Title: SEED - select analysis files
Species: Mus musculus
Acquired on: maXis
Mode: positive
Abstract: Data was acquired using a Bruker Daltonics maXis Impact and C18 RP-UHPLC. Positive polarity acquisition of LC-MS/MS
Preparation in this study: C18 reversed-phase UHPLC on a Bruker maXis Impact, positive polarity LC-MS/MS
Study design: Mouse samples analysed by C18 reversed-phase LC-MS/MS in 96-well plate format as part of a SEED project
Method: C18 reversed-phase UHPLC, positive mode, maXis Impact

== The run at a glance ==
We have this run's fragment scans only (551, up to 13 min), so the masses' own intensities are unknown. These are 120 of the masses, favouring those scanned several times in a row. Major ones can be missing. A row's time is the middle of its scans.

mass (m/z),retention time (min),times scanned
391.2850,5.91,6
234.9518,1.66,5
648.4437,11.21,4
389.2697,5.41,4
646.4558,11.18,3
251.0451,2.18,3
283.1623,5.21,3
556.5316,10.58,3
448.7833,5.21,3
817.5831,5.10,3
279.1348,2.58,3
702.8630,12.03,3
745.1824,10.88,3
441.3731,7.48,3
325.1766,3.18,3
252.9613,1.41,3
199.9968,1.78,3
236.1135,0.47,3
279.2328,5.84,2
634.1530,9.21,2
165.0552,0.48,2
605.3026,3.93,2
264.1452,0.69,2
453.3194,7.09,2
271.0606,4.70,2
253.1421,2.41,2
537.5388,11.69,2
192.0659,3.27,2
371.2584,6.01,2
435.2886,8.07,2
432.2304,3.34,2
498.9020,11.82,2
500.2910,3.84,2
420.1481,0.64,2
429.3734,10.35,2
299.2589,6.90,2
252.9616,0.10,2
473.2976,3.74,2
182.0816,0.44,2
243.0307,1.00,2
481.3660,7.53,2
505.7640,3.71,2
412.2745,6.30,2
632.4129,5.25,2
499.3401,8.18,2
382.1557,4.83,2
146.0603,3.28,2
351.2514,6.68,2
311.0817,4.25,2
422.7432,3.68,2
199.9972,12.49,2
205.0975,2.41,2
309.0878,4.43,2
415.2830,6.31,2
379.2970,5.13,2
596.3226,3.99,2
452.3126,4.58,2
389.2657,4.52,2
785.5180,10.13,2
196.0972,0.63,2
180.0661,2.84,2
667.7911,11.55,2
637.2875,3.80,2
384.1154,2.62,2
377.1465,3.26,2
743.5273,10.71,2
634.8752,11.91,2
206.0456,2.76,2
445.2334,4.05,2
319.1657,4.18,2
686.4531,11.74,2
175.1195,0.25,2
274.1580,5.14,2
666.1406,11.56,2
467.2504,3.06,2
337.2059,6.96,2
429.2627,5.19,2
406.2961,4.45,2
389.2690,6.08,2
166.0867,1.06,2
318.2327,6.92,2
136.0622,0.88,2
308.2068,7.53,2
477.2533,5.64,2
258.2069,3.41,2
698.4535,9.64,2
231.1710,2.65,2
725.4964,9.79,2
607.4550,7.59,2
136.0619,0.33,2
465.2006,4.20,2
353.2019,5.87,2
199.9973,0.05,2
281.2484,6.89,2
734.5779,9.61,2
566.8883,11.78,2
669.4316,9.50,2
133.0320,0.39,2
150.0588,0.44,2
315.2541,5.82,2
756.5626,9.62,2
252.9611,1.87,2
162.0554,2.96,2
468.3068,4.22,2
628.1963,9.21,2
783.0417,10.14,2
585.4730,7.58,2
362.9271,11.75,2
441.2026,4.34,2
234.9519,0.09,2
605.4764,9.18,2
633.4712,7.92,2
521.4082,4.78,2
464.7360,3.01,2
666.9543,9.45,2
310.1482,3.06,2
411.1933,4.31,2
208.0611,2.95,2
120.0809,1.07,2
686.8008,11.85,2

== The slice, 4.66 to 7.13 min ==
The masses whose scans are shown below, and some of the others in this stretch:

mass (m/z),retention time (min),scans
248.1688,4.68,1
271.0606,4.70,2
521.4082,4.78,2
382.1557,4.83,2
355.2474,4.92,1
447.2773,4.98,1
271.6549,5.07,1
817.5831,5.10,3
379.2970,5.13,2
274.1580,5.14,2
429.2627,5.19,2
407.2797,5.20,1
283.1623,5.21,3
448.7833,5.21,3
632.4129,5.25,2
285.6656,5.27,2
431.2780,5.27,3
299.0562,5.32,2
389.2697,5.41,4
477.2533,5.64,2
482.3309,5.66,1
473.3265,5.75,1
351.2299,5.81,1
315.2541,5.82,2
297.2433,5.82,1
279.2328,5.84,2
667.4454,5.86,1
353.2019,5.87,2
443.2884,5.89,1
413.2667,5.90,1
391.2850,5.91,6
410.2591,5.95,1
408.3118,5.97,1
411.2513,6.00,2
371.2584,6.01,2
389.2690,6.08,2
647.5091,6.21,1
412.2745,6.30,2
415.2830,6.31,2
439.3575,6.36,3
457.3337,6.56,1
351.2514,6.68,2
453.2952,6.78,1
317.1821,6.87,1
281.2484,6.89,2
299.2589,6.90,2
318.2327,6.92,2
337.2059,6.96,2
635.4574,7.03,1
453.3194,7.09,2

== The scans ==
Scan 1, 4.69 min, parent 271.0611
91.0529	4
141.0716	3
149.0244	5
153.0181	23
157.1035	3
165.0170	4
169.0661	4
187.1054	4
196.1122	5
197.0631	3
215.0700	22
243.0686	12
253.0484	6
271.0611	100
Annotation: Ion formula C15H11O5+; adduct and structure open. A better scan would help confirm this.

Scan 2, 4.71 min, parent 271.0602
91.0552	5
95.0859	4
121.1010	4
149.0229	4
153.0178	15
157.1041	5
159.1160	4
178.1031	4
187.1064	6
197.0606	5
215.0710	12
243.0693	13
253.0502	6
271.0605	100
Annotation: Ion formula C15H11O5+; adduct and structure open.

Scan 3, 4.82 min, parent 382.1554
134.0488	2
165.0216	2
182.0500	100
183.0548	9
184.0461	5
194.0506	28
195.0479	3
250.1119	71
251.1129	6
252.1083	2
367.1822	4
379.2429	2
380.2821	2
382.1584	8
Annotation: Likely CSc1nc(NCC=C(C)C)c2ncn(C3OC(CO)C(O)C3O)c2n1 (C16H23N5O4S, [M+H]+).
Possible structures for C16H23N5O4S [M+H]+ (probability): 0.74 CSc1nc(NCC=C(C)C)c2ncn(C3OC(CO)C(O)C3O)c2n1; 0.26 other
Peak formulas, by exact mass: m/z 182.0500 C6H8N5S+; m/z 184.0461 C5H6N5O3+; m/z 194.0506 C7H8N5S+; m/z 250.1119 C11H16N5S+ from *n1cnc2c(NCC=C(C)C)nc(SC)nc21; m/z 382.1584 C16H24N5O4S+ precursor

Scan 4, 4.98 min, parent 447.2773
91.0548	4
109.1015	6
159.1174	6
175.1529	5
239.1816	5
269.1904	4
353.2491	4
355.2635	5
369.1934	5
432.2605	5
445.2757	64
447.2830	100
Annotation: Small ions: 159.1174 C12H15+, 109.1015 C8H13+, 91.0548 C7H7+.

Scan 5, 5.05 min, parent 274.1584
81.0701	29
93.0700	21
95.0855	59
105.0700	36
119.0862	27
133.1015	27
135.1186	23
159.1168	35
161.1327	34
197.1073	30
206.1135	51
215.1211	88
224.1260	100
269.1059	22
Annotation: Small ions: 159.1168 C12H15+, 133.1015 C10H13+, 119.0862 C9H11+, 105.0700 C8H9+, 95.0855 C7H11+, 93.0700 C7H9+, 81.0701 C6H9+.

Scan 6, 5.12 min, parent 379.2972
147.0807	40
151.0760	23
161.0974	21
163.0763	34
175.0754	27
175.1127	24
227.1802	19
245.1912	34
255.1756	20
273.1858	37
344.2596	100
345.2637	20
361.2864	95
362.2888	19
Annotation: Ion C22H39N2O3+, likely [M+H]+ of C22H38N2O3; structure open.
Peak formulas, by exact mass: m/z 147.0807 C10H11O+; m/z 151.0760 C9H11O2+; m/z 161.0974 C11H13O+; m/z 163.0763 C10H11O2+; m/z 175.0754 C11H11O2+; m/z 175.1127 C12H15O+; m/z 245.1912 C17H25O+; m/z 344.2596 C22H34NO2+; m/z 361.2864 C22H37N2O2+

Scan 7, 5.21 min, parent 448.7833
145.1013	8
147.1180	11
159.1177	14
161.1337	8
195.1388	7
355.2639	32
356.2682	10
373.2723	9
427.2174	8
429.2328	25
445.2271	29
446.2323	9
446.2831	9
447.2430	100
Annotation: Small ions: 159.1177 C12H15+, 147.1180 C11H15+, 145.1013 C11H13+.

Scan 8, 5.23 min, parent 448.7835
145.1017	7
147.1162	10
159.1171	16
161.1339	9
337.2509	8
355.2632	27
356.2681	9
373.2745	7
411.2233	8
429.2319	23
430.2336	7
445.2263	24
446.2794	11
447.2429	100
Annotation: Small ions: 159.1171 C12H15+, 147.1162 C11H15+, 145.1017 C11H13+.

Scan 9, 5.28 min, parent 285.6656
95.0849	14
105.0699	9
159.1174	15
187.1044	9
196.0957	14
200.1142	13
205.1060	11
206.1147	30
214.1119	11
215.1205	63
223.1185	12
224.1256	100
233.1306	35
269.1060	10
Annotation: Unassigned.

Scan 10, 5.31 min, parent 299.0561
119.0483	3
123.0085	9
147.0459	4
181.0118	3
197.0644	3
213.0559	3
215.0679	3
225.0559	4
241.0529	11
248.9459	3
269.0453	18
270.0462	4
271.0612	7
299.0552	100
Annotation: Ion C16H11O6+, likely [M+H]+ of C16H10O6; structure open. A better scan would help confirm this.
Possible structures for C16H10O6 [M+H]+ (probability): 0.26 Irilone, O=c1c(-c2ccc(O)cc2)coc2cc3c(c(O)c12)OCO3; 0.04 Kanzakiflavone 2, O=c1cc(-c2ccc(O)cc2)oc2cc3c(c(O)c12)OCO3; 0.04 Glyzaglabrin, O=c1c(-c2ccc3c(c2O)OCO3)coc2cc(O)ccc12; 0.04 5-hydroxypseudobaptigenin, O=c1c(-c2ccc3c(c2)OCO3)coc2cc(O)cc(O)c12; 0.03 O=c1c(-c2cc3c(cc2O)OCO3)coc2cc(O)ccc12; 0.59 other
Peak formulas, by exact mass: m/z 213.0559 C13H9O3+; m/z 225.0559 C14H9O3+; m/z 269.0453 C15H9O5+; m/z 271.0612 C15H11O5+; m/z 299.0552 C16H11O6+ precursor

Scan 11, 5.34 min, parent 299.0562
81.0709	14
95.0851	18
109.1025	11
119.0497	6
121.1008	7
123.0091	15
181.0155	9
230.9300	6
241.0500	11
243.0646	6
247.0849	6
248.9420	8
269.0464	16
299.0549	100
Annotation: Ion formula C16H11O6+; adduct and structure open. A better scan would help confirm this.

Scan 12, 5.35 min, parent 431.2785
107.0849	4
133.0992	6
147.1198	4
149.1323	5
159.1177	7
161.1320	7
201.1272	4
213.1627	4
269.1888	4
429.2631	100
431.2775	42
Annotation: Ion formula probably C24H40NaO5+.

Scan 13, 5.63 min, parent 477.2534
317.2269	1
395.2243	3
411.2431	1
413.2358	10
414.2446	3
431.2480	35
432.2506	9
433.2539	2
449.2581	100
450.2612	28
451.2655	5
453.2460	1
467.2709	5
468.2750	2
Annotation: Losses from the precursor: CO to 449.2581, CH2O2 to 431.2480.

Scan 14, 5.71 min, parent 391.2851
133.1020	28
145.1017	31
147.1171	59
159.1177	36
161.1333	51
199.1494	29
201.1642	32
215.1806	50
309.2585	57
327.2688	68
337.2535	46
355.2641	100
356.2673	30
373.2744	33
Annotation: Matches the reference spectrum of 12-Ketolithocholic acid. Formula C24H38O4, ion [M+H]+, structure C(=O)(O)CCC(C)C1CCC2C3CCC4CC(O)CCC4(C)C3CC(=O)C12C. Isomers are not excluded.
Peak formulas, by exact mass: m/z 133.1020 C10H13+; m/z 145.1017 C11H13+; m/z 147.1171 C11H15+; m/z 159.1177 C12H15+; m/z 161.1333 C12H17+; m/z 199.1494 C15H19+; m/z 201.1642 C15H21+; m/z 215.1806 C16H23+; m/z 309.2585 C23H33+; m/z 327.2688 C23H35O+; m/z 337.2535 C24H33O+; m/z 355.2641 C24H35O2+; m/z 373.2744 C24H37O3+

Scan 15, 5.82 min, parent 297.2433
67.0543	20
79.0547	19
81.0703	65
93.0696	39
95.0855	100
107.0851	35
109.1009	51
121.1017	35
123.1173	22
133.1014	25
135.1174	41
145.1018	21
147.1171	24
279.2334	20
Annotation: Ion formula C18H33O3+; adduct and structure open.
Peak formulas, by exact mass: m/z 67.0543 C5H7+; m/z 79.0547 C6H7+; m/z 81.0703 C6H9+; m/z 93.0696 C7H9+; m/z 95.0855 C7H11+; m/z 107.0851 C8H11+; m/z 109.1009 C8H13+; m/z 121.1017 C9H13+; m/z 123.1173 C9H15+; m/z 133.1014 C10H13+; m/z 135.1174 C10H15+; m/z 145.1018 C11H13+; m/z 147.1171 C11H15+; m/z 279.2334 C18H31O2+

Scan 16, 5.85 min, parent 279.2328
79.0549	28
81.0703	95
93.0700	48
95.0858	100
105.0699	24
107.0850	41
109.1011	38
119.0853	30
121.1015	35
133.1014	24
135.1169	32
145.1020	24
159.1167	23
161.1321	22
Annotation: Ion formula C18H31O2+; adduct and structure open.
Peak formulas, by exact mass: m/z 79.0549 C6H7+; m/z 81.0703 C6H9+; m/z 93.0700 C7H9+; m/z 95.0858 C7H11+; m/z 105.0699 C8H9+; m/z 107.0850 C8H11+; m/z 109.1011 C8H13+; m/z 119.0853 C9H11+; m/z 121.1015 C9H13+; m/z 133.1014 C10H13+; m/z 135.1169 C10H15+; m/z 145.1020 C11H13+; m/z 161.1321 C12H17+

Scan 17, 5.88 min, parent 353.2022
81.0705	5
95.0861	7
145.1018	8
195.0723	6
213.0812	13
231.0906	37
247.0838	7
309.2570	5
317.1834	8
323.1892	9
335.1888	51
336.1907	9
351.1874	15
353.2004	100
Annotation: Candidate ion formulas, none certain: C17H29N4O2S+, score 0.20. Small ions: 145.1018 C11H13+, 95.0861 C7H11+, 81.0705 C6H9+.

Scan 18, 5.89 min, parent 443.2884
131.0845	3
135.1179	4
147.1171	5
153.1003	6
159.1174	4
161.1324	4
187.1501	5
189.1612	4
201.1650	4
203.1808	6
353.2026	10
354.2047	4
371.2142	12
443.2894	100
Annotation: Small ions: 161.1324 C12H17+, 159.1174 C12H15+, 147.1171 C11H15+, 135.1179 C10H15+.

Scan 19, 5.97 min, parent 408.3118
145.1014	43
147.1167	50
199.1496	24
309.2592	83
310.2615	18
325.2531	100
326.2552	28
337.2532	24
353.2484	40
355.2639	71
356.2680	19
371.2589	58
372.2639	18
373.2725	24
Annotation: This mass peaks at the same time as that of scan 14, and together they fit one molecule, C24H38O4, as [M+H]+ there and [M+NH4]+ here. [M+NH4]+ of C24H38O4; probably 12-Ketolithocholic acid, CC(CCC(=O)O)C1CCC2C3CCC4CC(O)CCC4(C)C3CC(=O)C12C or a near isomer. Class: Steroids and steroid derivatives.
Possible structures for C24H38O4 [M+NH4]+ (probability): 0.40 12-Ketolithocholic acid, CC(CCC(=O)O)C1CCC2C3CCC4CC(O)CCC4(C)C3CC(=O)C12C; 0.08 7alpha-hydroxy-3-oxo-5beta-cholan-24-oate, CC(CCC(=O)O)C1CCC2C3C(O)CC4CC(=O)CCC4(C)C3CCC12C; 0.05 7beta-Hydroxy-12-oxo-5beta-cholan-24-oic Acid, CC(CCC(=O)O)C1CCC2C3C(O)CC4CCCCC4(C)C3CC(=O)C12C; 0.03 CC(CCC(=O)O)C1CCC2C3CC(=O)C4CC(O)CCC4(C)C3CCC12C; 0.44 other
Peak formulas, by exact mass: m/z 145.1014 C11H13+; m/z 147.1167 C11H15+; m/z 199.1496 C15H19+; m/z 309.2592 C23H33+; m/z 325.2531 C23H33O+; m/z 337.2532 C24H33O+; m/z 355.2639 C24H35O2+; m/z 373.2725 C24H37O3+

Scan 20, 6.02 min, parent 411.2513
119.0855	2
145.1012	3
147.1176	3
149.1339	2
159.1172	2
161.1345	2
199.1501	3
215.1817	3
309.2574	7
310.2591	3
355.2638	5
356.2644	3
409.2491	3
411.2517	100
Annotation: Ion formula probably C24H36NaO4+.
Possible structures for C24H36O4 [M+Na]+ (probability): 0.38 3,12-Diketocholanic acid, CC(CCC(=O)O)C1CCC2C3CCC4CC(=O)CCC4(C)C3CC(=O)C12C; 0.09 3,7-Diketocholanic acid, CC(CCC(=O)O)C1CCC2C3C(=O)CC4CC(=O)CCC4(C)C3CCC12C; 0.53 other
Peak formulas, by exact mass: m/z 119.0855 C9H11+; m/z 145.1012 C11H13+; m/z 147.1176 C11H15+; m/z 159.1172 C12H15+; m/z 411.2517 C24H36NaO4+ precursor

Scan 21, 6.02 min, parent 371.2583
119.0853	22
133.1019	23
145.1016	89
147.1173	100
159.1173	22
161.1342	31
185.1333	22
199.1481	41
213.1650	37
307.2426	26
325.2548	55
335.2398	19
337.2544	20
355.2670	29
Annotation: Ion formula C24H35O3+; adduct and structure open.
Peak formulas, by exact mass: m/z 119.0853 C9H11+; m/z 133.1019 C10H13+; m/z 145.1016 C11H13+; m/z 147.1173 C11H15+; m/z 159.1173 C12H15+; m/z 185.1333 C14H17+; m/z 199.1481 C15H19+; m/z 213.1650 C16H21+; m/z 307.2426 C23H31+; m/z 325.2548 C23H33O+

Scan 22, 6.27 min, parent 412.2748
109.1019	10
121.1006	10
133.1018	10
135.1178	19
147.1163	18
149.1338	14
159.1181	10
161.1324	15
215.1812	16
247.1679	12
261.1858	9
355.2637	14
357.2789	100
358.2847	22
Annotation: Small ions: 161.1324 C12H17+, 147.1163 C11H15+, 135.1178 C10H15+, 133.1018 C10H13+, 121.1006 C9H13+, 109.1019 C8H13+.

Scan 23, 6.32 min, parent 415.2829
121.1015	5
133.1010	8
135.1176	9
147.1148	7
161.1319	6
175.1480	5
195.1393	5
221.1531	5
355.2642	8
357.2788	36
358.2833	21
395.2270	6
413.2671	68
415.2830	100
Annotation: Ion formula C24H40NaO4+; adduct and structure open. Class: Steroids and steroid derivatives.
Peak formulas, by exact mass: m/z 121.1015 C9H13+; m/z 133.1010 C10H13+; m/z 135.1176 C10H15+; m/z 161.1319 C12H17+; m/z 175.1480 C13H19+; m/z 195.1393 C12H19O2+; m/z 221.1531 C14H21O2+; m/z 355.2642 C24H35O2+; m/z 415.2830 C24H40NaO4+ precursor

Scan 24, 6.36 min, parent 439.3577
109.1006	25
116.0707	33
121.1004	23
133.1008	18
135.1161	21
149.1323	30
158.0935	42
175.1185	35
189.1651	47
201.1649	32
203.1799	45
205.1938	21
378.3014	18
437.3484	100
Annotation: Ion formula C30H47O2+; adduct and structure open.
Peak formulas, by exact mass: m/z 109.1006 C8H13+; m/z 121.1004 C9H13+; m/z 133.1008 C10H13+; m/z 135.1161 C10H15+; m/z 149.1323 C11H17+; m/z 189.1651 C14H21+; m/z 201.1649 C15H21+; m/z 203.1799 C15H23+

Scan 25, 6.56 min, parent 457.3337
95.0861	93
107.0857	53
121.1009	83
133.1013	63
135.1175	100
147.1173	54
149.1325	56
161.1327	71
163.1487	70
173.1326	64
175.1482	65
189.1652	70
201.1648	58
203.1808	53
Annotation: Level 3: related to the [M+H]+ ion of 2a-Acetoxy-3,22-stictandione, CC(=O)OC1CC2(C)C(CCC3(C)C2CCC2C4(C)CCC(C)(C)C(=O)C4CCC23C)C(C)(C)C1=O, with -C3H6 (-42.0470 Da). 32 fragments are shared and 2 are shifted. Formula C29H44O4, [M+H]+. The scaffold is a hypothesis.
Peak formulas, by exact mass: m/z 95.0861 C7H11+; m/z 107.0857 C8H11+; m/z 121.1009 C9H13+; m/z 133.1013 C10H13+; m/z 135.1175 C10H15+; m/z 147.1173 C11H15+; m/z 149.1325 C11H17+; m/z 161.1327 C12H17+; m/z 163.1487 C12H19+; m/z 173.1326 C13H17+; m/z 175.1482 C13H19+; m/z 189.1652 C14H21+; m/z 201.1648 C15H21+; m/z 203.1808 C15H23+

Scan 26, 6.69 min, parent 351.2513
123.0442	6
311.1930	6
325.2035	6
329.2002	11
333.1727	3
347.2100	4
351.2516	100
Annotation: Ion formula C19H36NaO4+; adduct and structure open. Another ion of the same compound would help confirm this.

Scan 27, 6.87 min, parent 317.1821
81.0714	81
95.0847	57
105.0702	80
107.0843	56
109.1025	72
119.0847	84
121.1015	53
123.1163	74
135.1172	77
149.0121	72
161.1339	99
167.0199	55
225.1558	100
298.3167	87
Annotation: Ion formula probably C13H25N4O5+. This spectrum alone may not be enough to confirm it.

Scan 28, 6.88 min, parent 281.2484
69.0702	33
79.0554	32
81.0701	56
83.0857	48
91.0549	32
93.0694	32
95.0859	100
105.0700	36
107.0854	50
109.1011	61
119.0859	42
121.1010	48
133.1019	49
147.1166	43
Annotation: Ion formula C18H33O2+; adduct and structure open. Class: Fatty Acyls.
Peak formulas, by exact mass: m/z 69.0702 C5H9+; m/z 79.0554 C6H7+; m/z 81.0701 C6H9+; m/z 83.0857 C6H11+; m/z 91.0549 C7H7+; m/z 93.0694 C7H9+; m/z 95.0859 C7H11+; m/z 105.0700 C8H9+; m/z 107.0854 C8H11+; m/z 109.1011 C8H13+; m/z 119.0859 C9H11+; m/z 121.1010 C9H13+; m/z 133.1019 C10H13+; m/z 147.1166 C11H15+

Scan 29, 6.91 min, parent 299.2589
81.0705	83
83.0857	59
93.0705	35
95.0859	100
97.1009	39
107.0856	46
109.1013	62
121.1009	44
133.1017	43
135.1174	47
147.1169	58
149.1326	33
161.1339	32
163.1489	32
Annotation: Ion C18H35O3+, likely [M+H]+ of C18H34O3; structure open.
Possible structures for C18H34O3 [M+H]+ (probability): 0.30 FA 18:1+1O, CCCCCCCCC1OC1CCCCCCCC(=O)O; 0.05 10-Oxooctadecanoic acid, CCCCCCCCC(=O)CCCCCCCCC(=O)O; 0.04 12-Oxooctadecanoic acid, CCCCCCC(=O)CCCCCCCCCCC(=O)O; 0.61 other
Peak formulas, by exact mass: m/z 81.0705 C6H9+; m/z 83.0857 C6H11+; m/z 93.0705 C7H9+; m/z 95.0859 C7H11+; m/z 97.1009 C7H13+; m/z 107.0856 C8H11+; m/z 109.1013 C8H13+; m/z 121.1009 C9H13+; m/z 133.1017 C10H13+; m/z 135.1174 C10H15+; m/z 147.1169 C11H15+; m/z 149.1326 C11H17+; m/z 163.1489 C12H19+

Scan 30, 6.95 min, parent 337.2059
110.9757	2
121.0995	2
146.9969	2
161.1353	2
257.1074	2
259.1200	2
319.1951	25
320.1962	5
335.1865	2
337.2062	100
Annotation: Candidate ion formulas, none certain: C16H33O5S+, score 0.09. Losses from the precursor: H2O to 319.1951.

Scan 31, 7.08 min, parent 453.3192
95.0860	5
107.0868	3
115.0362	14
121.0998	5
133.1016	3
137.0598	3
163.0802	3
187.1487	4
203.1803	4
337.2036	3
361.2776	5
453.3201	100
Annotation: Ion formula probably C24H46NaO6+.
Peak formulas, by exact mass: m/z 95.0860 C7H11+; m/z 115.0362 C3H8NaO3+; m/z 133.1016 C10H13+; m/z 137.0598 C8H9O2+; m/z 187.1487 C14H19+; m/z 203.1803 C15H23+; m/z 453.3201 C24H46NaO6+ precursor

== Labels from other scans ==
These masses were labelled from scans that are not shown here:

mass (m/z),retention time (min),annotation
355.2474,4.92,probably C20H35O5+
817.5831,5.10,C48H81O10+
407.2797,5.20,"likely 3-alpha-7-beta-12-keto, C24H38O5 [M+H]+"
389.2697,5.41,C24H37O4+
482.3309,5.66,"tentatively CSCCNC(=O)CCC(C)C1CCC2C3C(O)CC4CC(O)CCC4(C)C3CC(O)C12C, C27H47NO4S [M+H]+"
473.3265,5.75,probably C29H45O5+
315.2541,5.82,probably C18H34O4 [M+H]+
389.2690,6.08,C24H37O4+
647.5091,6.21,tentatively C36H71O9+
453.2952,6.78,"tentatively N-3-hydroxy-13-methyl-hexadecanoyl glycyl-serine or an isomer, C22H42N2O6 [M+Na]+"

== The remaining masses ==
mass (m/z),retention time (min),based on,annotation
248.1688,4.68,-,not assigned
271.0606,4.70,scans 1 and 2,probably C15H11O5+
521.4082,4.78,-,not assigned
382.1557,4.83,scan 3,"likely CSc1nc(NCC=C(C)C)c2ncn(C3OC(CO)C(O)C3O)c2n1, C16H23N5O4S [M+H]+"
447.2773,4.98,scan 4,not assigned
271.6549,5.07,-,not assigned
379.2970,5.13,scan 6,probably C22H38N2O3 [M+H]+
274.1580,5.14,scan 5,not assigned
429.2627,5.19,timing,probably [M+Na]+ of the molecule that gives 407.2797 (likely 3-alpha-7-beta-12-keto)
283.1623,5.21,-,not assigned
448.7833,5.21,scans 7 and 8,not assigned
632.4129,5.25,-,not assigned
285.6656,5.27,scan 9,not assigned
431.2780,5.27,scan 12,tentatively C24H40NaO5+
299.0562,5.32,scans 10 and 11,probably C16H10O6 [M+H]+
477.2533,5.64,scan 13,not assigned
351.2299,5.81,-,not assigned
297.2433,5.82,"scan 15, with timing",probably [M+H-H2O]+ of the molecule that gives 315.2541 (C18H34O4)
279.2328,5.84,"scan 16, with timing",probably [M+H-2H2O]+ of the molecule that gives 315.2541 (C18H34O4)
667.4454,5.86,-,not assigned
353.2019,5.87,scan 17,not assigned
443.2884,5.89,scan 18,not assigned
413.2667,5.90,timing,probably [M+Na]+ of the molecule that gives 391.2850 (putatively 12-Ketolithocholic acid)
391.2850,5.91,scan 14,"putatively 12-Ketolithocholic acid, C24H38O4 [M+H]+"
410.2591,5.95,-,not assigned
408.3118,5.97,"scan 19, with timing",probably [M+NH4]+ of the molecule that gives 391.2850 (putatively 12-Ketolithocholic acid)
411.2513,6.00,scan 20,tentatively C24H36NaO4+
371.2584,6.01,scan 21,C24H35O3+
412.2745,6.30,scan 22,not assigned
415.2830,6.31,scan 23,C24H40NaO4+
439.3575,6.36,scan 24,C30H47O2+
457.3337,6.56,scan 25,probably C29H44O4 [M+H]+
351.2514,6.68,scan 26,probably C19H36NaO4+
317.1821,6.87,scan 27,tentatively C13H25N4O5+
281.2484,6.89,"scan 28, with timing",probably [M+H-H2O]+ of the molecule that gives 299.2589 (C18H34O3)
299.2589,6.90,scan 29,probably C18H34O3 [M+H]+
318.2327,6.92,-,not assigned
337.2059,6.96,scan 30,not assigned
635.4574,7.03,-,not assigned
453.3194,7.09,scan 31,tentatively C24H46NaO6+

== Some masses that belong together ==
- At 5.20 min, 2 masses probably come from one molecule, likely 3-alpha-7-beta-12-keto (C24H38O5): 407.2797 [M+H]+ and 429.2627 [M+Na]+.
- At 5.82 min, 3 masses probably come from one molecule, C18H34O4: 315.2541 [M+H]+, 297.2433 [M+H-H2O]+ and 279.2328 [M+H-2H2O]+.
- At 5.91 min, 3 masses probably come from one molecule, putatively 12-Ketolithocholic acid (C24H38O4): 391.2850 [M+H]+, 413.2667 [M+Na]+ and 408.3118 [M+NH4]+.
- At 6.90 min, 2 masses probably come from one molecule, C18H34O3: 299.2589 [M+H]+ and 281.2484 [M+H-H2O]+.